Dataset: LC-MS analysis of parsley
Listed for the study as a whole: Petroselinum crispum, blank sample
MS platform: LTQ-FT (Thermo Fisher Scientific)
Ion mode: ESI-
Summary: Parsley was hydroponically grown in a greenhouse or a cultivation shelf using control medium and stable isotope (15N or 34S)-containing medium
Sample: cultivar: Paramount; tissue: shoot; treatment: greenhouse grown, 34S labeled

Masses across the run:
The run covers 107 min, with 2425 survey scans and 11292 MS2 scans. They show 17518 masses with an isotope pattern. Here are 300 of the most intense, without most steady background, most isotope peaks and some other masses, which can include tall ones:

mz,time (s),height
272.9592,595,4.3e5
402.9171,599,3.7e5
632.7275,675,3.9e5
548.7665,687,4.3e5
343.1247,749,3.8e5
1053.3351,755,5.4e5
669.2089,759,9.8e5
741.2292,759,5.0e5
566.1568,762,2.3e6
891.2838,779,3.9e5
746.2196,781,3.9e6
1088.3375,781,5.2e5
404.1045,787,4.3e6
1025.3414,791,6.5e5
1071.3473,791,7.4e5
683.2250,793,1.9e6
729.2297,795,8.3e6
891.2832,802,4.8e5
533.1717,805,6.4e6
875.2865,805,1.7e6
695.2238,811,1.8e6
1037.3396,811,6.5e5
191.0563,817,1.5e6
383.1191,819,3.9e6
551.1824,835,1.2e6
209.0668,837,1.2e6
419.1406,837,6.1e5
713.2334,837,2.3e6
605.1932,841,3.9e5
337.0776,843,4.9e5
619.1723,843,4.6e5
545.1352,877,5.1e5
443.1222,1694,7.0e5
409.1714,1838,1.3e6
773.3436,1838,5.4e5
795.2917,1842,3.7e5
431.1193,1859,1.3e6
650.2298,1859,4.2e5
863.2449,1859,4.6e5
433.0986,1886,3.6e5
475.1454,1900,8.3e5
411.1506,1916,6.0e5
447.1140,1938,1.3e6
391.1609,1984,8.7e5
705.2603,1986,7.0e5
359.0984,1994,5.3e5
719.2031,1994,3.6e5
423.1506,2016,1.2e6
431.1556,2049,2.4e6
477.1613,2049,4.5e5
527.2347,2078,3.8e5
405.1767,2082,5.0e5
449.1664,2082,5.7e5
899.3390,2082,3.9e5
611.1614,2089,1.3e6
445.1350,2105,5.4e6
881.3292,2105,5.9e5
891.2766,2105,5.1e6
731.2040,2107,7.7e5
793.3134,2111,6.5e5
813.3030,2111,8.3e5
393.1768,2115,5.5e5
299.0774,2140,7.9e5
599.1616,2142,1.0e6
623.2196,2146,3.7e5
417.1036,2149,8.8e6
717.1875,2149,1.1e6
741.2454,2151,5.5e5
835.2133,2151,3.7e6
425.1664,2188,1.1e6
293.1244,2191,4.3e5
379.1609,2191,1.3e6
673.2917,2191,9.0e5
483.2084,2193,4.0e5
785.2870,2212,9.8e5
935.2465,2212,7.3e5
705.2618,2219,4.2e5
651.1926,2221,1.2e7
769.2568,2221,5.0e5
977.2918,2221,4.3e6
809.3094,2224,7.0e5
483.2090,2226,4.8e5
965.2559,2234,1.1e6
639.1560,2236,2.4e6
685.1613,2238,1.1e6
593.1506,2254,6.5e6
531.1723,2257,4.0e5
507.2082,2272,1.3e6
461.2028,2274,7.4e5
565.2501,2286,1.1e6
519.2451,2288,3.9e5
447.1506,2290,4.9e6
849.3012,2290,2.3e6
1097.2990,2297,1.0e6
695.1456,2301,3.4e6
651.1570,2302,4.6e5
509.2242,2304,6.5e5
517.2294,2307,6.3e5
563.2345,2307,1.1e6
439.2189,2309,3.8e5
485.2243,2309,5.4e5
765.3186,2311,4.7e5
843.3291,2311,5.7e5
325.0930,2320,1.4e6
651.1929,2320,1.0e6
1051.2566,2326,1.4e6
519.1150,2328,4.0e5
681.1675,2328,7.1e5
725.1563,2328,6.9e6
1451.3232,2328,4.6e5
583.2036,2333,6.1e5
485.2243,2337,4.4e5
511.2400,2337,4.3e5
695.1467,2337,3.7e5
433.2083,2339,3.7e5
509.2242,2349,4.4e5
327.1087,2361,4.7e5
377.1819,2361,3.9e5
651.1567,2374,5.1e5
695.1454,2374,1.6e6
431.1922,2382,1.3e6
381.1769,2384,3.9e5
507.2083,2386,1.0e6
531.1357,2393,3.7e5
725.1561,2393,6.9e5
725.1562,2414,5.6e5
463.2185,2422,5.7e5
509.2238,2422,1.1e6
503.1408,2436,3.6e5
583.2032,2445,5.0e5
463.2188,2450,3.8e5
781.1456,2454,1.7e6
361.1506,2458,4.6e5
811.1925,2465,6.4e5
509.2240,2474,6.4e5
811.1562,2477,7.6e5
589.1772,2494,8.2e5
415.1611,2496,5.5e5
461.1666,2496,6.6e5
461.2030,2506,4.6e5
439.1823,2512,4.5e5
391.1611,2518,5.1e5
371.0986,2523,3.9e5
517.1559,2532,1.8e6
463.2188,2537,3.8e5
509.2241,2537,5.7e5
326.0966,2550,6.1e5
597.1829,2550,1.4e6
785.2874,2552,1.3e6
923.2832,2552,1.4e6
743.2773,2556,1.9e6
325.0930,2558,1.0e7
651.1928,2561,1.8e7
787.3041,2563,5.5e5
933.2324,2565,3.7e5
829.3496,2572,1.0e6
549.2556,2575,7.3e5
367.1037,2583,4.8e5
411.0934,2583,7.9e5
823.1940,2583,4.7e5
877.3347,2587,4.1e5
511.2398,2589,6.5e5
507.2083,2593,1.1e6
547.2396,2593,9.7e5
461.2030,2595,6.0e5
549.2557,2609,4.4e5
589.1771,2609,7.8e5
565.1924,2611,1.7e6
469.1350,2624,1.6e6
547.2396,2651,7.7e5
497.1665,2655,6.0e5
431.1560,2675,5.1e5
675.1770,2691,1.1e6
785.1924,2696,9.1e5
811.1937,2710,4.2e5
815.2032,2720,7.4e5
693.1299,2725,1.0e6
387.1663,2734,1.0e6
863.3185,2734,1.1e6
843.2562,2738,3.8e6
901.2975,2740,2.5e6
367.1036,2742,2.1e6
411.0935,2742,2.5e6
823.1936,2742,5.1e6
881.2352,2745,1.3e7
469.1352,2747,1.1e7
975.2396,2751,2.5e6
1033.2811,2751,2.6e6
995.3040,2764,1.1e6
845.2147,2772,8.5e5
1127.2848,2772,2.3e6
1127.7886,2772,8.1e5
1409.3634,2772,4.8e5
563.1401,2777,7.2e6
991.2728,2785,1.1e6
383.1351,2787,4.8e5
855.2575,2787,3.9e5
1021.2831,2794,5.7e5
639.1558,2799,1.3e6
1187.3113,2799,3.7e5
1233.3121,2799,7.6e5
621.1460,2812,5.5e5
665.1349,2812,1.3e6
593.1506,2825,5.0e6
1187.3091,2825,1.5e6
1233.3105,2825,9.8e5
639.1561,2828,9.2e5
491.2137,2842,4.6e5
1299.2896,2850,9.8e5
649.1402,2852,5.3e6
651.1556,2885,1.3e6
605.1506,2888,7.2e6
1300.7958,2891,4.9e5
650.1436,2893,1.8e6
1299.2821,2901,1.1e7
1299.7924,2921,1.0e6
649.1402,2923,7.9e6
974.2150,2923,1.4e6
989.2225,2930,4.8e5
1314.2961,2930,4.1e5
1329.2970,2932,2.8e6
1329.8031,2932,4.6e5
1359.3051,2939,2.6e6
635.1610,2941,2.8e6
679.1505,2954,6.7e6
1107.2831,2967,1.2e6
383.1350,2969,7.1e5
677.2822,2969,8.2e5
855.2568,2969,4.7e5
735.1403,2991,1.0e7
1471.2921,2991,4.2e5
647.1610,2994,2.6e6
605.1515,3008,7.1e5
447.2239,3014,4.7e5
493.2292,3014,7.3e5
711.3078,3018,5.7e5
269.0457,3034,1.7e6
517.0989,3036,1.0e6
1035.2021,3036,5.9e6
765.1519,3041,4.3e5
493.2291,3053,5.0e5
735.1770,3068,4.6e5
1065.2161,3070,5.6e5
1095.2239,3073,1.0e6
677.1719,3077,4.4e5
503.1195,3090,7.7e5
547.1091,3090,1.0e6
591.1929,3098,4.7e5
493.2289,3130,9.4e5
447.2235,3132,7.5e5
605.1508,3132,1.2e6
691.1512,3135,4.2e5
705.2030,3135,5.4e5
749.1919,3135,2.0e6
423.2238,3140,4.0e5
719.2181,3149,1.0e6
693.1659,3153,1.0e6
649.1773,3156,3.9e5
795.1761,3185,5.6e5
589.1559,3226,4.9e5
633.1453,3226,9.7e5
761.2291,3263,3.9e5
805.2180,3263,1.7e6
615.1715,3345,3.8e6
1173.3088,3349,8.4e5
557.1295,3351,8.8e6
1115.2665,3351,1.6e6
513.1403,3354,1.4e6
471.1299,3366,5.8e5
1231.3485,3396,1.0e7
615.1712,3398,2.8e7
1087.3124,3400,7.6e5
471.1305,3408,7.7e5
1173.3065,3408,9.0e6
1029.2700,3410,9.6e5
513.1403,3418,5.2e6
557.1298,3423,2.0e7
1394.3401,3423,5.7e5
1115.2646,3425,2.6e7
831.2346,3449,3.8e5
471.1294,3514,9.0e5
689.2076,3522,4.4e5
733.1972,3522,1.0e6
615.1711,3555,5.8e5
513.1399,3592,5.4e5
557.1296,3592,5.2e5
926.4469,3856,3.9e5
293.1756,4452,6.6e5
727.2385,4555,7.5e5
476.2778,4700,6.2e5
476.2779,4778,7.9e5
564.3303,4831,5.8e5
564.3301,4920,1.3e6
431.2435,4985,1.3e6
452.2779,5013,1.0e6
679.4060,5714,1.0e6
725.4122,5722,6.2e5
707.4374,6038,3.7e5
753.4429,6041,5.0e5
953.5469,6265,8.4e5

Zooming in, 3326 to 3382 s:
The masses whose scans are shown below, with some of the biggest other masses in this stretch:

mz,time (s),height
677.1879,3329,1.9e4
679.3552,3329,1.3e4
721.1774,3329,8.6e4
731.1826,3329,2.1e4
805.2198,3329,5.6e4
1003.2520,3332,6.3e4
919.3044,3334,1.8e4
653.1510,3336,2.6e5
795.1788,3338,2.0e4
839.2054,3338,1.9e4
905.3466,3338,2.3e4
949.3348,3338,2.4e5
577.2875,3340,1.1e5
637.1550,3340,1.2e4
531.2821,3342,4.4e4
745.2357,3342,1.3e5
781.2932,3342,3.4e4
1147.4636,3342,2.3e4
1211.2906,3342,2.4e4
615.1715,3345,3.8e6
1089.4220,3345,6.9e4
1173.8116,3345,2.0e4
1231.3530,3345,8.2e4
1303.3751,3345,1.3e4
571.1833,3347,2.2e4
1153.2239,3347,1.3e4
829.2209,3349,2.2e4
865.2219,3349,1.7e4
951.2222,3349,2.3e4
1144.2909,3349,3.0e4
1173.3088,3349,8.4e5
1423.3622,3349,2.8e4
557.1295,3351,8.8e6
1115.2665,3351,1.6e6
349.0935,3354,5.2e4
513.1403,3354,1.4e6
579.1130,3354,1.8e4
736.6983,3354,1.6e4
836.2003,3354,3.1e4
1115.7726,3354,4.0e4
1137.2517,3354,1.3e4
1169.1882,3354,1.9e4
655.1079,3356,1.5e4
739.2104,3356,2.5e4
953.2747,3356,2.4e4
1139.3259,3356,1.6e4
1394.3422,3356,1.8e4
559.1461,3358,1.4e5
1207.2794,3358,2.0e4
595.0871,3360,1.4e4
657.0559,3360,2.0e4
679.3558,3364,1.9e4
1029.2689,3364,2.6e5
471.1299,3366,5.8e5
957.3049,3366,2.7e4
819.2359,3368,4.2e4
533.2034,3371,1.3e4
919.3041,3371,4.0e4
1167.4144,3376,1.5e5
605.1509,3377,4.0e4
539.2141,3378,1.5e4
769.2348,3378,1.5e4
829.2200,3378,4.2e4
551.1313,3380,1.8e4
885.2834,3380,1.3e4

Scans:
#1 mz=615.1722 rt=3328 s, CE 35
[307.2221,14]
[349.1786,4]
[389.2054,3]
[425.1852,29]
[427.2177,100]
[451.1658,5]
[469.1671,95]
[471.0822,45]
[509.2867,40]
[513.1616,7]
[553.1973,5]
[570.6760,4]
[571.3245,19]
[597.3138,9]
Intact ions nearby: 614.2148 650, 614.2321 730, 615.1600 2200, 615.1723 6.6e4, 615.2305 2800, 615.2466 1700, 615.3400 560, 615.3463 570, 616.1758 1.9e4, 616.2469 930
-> The ion is C30H31O14-. A better scan would help confirm this. Some main peaks are unassigned, so the spectrum may be mixed.

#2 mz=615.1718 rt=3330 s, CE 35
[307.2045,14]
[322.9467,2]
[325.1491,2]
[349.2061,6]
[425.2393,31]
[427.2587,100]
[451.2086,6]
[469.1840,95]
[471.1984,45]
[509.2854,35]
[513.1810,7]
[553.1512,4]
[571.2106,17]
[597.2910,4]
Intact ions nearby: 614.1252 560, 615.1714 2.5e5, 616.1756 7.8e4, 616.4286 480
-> The ion is C30H31O14-. A better scan would help confirm this. Some main peaks are unassigned, so the spectrum may be mixed.

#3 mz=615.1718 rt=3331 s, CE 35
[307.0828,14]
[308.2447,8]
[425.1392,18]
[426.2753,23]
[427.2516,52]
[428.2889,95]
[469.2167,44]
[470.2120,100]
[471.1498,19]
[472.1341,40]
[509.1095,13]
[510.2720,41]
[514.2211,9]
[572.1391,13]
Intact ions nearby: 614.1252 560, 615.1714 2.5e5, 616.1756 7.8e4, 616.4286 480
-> The ion is C30H31O14-. A better scan would help confirm this. Some main peaks are unassigned, so the spectrum may be mixed.

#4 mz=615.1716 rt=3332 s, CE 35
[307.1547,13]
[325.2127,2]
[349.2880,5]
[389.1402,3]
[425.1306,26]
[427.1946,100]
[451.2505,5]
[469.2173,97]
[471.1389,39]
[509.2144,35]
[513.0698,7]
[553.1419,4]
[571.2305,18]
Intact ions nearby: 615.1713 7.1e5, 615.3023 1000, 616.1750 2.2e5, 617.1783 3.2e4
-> The ion is C30H31O14-. A better scan would help confirm this. Some main peaks are unassigned, so the spectrum may be mixed.

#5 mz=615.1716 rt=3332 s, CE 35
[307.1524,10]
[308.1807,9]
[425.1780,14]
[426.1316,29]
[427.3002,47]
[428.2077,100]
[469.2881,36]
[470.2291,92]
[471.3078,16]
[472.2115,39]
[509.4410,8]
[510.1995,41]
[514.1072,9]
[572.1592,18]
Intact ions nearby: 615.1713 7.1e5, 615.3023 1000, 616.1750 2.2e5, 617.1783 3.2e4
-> The ion is C30H31O14-. A better scan would help confirm this. Some main peaks are unassigned, so the spectrum may be mixed.

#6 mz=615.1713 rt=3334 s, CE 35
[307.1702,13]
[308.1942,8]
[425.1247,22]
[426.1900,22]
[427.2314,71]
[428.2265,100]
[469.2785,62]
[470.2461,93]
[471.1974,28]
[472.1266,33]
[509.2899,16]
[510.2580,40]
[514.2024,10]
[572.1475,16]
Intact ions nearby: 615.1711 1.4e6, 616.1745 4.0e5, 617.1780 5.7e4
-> The ion is C30H31O14-. A better scan would help confirm this. Some main peaks are unassigned, so the spectrum may be mixed.

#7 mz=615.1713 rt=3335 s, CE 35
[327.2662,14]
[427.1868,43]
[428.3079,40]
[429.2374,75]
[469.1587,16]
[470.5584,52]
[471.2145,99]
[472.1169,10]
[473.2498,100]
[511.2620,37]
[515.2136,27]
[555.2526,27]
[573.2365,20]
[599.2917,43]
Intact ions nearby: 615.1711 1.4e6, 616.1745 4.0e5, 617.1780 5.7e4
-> The ion is C30H31O14-. A better scan would help confirm this. Some main peaks are unassigned, so the spectrum may be mixed.

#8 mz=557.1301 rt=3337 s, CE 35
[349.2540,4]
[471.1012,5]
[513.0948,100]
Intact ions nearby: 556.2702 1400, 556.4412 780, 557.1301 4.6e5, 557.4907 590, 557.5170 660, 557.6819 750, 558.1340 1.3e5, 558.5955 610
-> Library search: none. Tentative formulas, best first: C35H20F3N2S- 0.22.

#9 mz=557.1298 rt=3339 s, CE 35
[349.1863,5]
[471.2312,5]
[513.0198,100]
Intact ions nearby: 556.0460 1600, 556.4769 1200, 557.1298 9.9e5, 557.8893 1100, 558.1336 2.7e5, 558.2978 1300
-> Tentative composition C27H25O13-. A better scan would help confirm this. Some main peaks are unassigned, so the spectrum may be mixed.

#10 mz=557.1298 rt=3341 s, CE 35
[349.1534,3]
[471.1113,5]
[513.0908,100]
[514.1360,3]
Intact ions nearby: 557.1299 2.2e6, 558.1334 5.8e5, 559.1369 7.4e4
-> Tentative composition C27H25O13-. A better scan would help confirm this. Some main peaks are unassigned, so the spectrum may be mixed.

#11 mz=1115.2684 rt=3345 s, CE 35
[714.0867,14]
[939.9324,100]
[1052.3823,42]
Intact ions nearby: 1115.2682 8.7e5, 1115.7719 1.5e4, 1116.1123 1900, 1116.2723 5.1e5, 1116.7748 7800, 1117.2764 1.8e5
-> Tentative composition C54H51O26-. This ion alone may not settle the call. Some main peaks are unassigned, so the spectrum may be mixed.

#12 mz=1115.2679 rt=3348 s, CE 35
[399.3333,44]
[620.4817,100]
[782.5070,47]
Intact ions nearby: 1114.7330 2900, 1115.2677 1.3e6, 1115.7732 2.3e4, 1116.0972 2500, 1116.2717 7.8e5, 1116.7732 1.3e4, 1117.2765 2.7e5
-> Tentative composition C54H51O26-. This ion alone may not settle the call. Some main peaks are unassigned, so the spectrum may be mixed.

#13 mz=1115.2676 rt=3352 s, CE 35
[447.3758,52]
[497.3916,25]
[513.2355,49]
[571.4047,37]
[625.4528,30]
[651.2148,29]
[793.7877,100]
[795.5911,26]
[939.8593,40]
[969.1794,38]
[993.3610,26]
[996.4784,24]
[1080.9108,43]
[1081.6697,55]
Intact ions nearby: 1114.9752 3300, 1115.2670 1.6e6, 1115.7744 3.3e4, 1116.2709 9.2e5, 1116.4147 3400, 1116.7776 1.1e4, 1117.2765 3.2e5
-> Tentative composition C54H51O26-. This ion alone may not settle the call. Some main peaks are unassigned, so the spectrum may be mixed.

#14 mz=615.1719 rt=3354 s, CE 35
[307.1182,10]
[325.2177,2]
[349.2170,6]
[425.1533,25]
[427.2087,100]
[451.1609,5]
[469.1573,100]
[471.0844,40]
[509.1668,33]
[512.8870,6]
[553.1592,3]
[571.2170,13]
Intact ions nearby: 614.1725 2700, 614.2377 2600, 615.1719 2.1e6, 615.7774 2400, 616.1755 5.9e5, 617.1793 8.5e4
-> The ion is C30H31O14-. A better scan would help confirm this.

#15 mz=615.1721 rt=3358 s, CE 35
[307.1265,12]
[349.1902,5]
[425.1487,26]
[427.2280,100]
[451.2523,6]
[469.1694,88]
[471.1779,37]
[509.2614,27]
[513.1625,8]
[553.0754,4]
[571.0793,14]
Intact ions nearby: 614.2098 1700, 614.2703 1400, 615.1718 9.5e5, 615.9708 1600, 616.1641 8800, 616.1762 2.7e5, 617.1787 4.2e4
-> The ion is C30H31O14-. A better scan would help confirm this.

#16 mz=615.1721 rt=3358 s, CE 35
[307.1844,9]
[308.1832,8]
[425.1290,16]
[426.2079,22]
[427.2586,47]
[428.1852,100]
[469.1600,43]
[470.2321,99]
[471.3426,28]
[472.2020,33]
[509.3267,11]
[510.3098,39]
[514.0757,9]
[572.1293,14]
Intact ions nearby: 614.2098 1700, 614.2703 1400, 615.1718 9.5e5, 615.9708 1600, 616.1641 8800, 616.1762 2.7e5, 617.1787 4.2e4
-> The ion is C30H31O14-. A better scan would help confirm this. Some main peaks are unassigned, so the spectrum may be mixed.

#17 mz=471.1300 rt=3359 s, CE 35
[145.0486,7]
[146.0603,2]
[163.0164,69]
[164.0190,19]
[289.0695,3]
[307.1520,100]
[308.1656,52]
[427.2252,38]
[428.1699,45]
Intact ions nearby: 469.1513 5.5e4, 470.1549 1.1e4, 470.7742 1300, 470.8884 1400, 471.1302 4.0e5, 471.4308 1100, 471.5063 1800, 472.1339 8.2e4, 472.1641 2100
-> The ion is C24H23O10-. A better scan would help confirm this. Some main peaks are unassigned, so the spectrum may be mixed.

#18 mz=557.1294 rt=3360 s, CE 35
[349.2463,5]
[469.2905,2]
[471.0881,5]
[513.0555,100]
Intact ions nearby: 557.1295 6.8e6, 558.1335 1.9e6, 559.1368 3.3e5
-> Tentative composition C27H25O13-. A better scan would help confirm this. Some main peaks are unassigned, so the spectrum may be mixed.

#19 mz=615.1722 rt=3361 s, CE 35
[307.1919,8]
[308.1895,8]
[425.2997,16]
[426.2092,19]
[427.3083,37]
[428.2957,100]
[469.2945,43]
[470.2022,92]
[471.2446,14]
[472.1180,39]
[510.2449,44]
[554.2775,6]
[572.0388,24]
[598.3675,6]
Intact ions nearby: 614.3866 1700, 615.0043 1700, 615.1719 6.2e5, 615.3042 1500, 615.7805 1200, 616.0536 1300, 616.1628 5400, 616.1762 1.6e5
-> The ion is C30H31O14-. A better scan would help confirm this. Some main peaks are unassigned, so the spectrum may be mixed.

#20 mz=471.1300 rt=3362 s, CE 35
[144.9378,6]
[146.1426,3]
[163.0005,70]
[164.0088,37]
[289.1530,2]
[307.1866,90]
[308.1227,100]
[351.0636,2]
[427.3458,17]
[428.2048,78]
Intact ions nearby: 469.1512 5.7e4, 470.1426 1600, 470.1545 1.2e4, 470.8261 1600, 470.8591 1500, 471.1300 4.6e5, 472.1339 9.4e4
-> The ion is C24H23O10-. A better scan would help confirm this. Some main peaks are unassigned, so the spectrum may be mixed.

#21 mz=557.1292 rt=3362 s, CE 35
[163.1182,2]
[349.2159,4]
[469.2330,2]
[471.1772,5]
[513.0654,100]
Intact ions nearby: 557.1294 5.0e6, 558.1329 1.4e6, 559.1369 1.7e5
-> Ion C27H25O13-, likely [M-H]- of C27H26O13; structure open. A better scan would help confirm this.
Peak assignments:
  513.0654: C24H17O13- (C3H8 lost)

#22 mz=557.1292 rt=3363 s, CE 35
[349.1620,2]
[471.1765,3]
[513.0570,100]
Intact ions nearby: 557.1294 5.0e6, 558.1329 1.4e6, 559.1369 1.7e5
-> Tentative composition C27H25O13-. A better scan would help confirm this. Some main peaks are unassigned, so the spectrum may be mixed.

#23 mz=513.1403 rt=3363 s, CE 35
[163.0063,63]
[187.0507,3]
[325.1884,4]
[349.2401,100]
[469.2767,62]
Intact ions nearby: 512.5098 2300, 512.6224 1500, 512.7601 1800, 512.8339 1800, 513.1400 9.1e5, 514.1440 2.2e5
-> The ion is C26H25O11-. A better scan would help confirm this. Some main peaks are unassigned, so the spectrum may be mixed.

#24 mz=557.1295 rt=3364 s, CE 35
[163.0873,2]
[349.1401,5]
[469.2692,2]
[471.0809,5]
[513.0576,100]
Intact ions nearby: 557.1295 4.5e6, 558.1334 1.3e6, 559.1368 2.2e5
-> Tentative composition C27H25O13-. A better scan would help confirm this. Some main peaks are unassigned, so the spectrum may be mixed.

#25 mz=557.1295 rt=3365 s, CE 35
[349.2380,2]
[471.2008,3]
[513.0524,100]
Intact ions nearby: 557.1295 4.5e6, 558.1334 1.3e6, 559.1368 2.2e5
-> Tentative composition C27H25O13-. A better scan would help confirm this. Some main peaks are unassigned, so the spectrum may be mixed.

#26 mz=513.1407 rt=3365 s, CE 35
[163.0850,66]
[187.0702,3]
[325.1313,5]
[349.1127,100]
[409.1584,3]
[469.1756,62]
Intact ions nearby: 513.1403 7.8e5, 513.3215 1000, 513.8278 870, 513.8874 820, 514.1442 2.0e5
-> The ion is C26H25O11-. A better scan would help confirm this. Some main peaks are unassigned, so the spectrum may be mixed.

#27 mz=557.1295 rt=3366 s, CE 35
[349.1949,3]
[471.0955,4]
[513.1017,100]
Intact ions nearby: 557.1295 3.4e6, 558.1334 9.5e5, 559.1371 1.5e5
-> Ion C27H25O13-, likely [M-H]- of C27H26O13; structure open. A better scan would help confirm this.
Peak assignments:
  513.1017: C25H21O12- (C2H4O lost)

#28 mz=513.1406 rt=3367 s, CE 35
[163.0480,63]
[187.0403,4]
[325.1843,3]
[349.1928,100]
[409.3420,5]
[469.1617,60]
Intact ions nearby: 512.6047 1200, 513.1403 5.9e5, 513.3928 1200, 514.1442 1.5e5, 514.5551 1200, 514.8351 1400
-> The ion is C26H25O11-. A better scan would help confirm this. Some main peaks are unassigned, so the spectrum may be mixed.

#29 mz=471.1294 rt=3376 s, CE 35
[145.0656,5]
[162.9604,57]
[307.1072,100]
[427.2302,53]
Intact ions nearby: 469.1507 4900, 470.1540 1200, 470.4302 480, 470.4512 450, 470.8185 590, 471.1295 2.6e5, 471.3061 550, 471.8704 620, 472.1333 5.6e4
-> The ion is C24H23O10-. A better scan would help confirm this. Some main peaks are unassigned, so the spectrum may be mixed.

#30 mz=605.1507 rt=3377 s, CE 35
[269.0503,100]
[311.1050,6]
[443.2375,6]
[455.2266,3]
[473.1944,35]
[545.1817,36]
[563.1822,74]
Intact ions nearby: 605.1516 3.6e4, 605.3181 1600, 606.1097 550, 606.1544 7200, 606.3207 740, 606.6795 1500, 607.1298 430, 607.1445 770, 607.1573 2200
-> Tentative composition C28H29O15-. Some main peaks are unassigned, so the spectrum may be mixed.

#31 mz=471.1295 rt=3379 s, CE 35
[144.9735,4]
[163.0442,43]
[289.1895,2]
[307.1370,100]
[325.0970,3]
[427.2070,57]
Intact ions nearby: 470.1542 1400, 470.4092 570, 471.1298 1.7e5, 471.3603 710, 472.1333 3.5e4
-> The ion is C24H23O10-. A better scan would help confirm this. Some main peaks are unassigned, so the spectrum may be mixed.

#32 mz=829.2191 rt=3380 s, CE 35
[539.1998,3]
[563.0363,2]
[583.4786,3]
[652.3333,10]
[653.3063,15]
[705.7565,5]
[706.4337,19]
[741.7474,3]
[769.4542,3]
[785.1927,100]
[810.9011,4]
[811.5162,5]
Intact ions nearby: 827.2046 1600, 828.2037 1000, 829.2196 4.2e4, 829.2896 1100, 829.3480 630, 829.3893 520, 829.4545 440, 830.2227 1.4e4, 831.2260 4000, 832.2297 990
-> Tentative composition C39H41O20-.
Peak assignments:
  785.1927: C37H37O19- (C2H4O lost)

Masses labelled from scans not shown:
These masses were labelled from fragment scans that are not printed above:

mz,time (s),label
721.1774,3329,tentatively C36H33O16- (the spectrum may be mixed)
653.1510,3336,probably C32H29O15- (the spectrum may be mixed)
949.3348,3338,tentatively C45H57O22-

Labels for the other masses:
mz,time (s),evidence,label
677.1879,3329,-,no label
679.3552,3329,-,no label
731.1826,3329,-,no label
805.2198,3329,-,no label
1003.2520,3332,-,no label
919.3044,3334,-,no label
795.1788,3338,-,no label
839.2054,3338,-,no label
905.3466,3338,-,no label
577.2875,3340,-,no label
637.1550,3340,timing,probably [M+Na-2H]- of the molecule that gives 615.1715 (C30H32O14)
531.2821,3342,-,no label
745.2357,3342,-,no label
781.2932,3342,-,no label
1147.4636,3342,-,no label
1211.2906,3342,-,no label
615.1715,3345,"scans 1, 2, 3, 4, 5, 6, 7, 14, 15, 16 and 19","probably C30H31O14- (the spectrum may be mixed), which with 637.1550 and 1231.3530 fits [M-H]- of C30H32O14"
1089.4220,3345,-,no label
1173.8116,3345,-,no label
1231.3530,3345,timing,probably [2M-H]- of the molecule that gives 615.1715 (C30H32O14)
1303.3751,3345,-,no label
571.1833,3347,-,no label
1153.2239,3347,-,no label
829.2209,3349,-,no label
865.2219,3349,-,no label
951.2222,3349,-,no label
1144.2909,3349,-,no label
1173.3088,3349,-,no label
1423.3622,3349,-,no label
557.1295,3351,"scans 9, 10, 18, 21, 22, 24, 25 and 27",probably C27H26O13 [M-H]-
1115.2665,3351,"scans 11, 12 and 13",tentatively C54H51O26- (the spectrum may be mixed)
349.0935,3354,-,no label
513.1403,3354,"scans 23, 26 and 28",probably C26H25O11- (the spectrum may be mixed)
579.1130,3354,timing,probably [M+Na-2H]- of the molecule that gives 557.1295 (C27H26O13)
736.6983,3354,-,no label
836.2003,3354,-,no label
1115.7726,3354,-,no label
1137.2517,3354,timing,probably [2M+Na-2H]- of the molecule that gives 557.1295 (C27H26O13)
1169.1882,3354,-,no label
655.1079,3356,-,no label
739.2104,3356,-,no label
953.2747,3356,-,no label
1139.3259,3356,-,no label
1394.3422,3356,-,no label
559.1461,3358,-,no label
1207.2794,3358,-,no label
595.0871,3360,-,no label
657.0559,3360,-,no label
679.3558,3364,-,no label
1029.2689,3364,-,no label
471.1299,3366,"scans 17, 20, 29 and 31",probably C24H23O10- (the spectrum may be mixed)
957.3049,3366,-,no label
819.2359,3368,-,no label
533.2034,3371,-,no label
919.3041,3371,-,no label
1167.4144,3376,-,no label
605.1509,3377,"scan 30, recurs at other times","tentatively C28H29O15- (the spectrum may be mixed) (perhaps background, or a peak's tail)"
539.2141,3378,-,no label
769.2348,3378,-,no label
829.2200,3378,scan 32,tentatively C39H41O20-
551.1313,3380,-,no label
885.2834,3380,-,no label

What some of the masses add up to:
- At 3345 s, 3 masses probably come from one molecule, C30H32O14: 615.1715 [M-H]-, 637.1550 [M+Na-2H]- and 1231.3530 [2M-H]-.
- At 3351 s, 3 masses probably come from one molecule, C27H26O13: 557.1295 [M-H]-, 579.1130 [M+Na-2H]- and 1137.2517 [2M+Na-2H]-.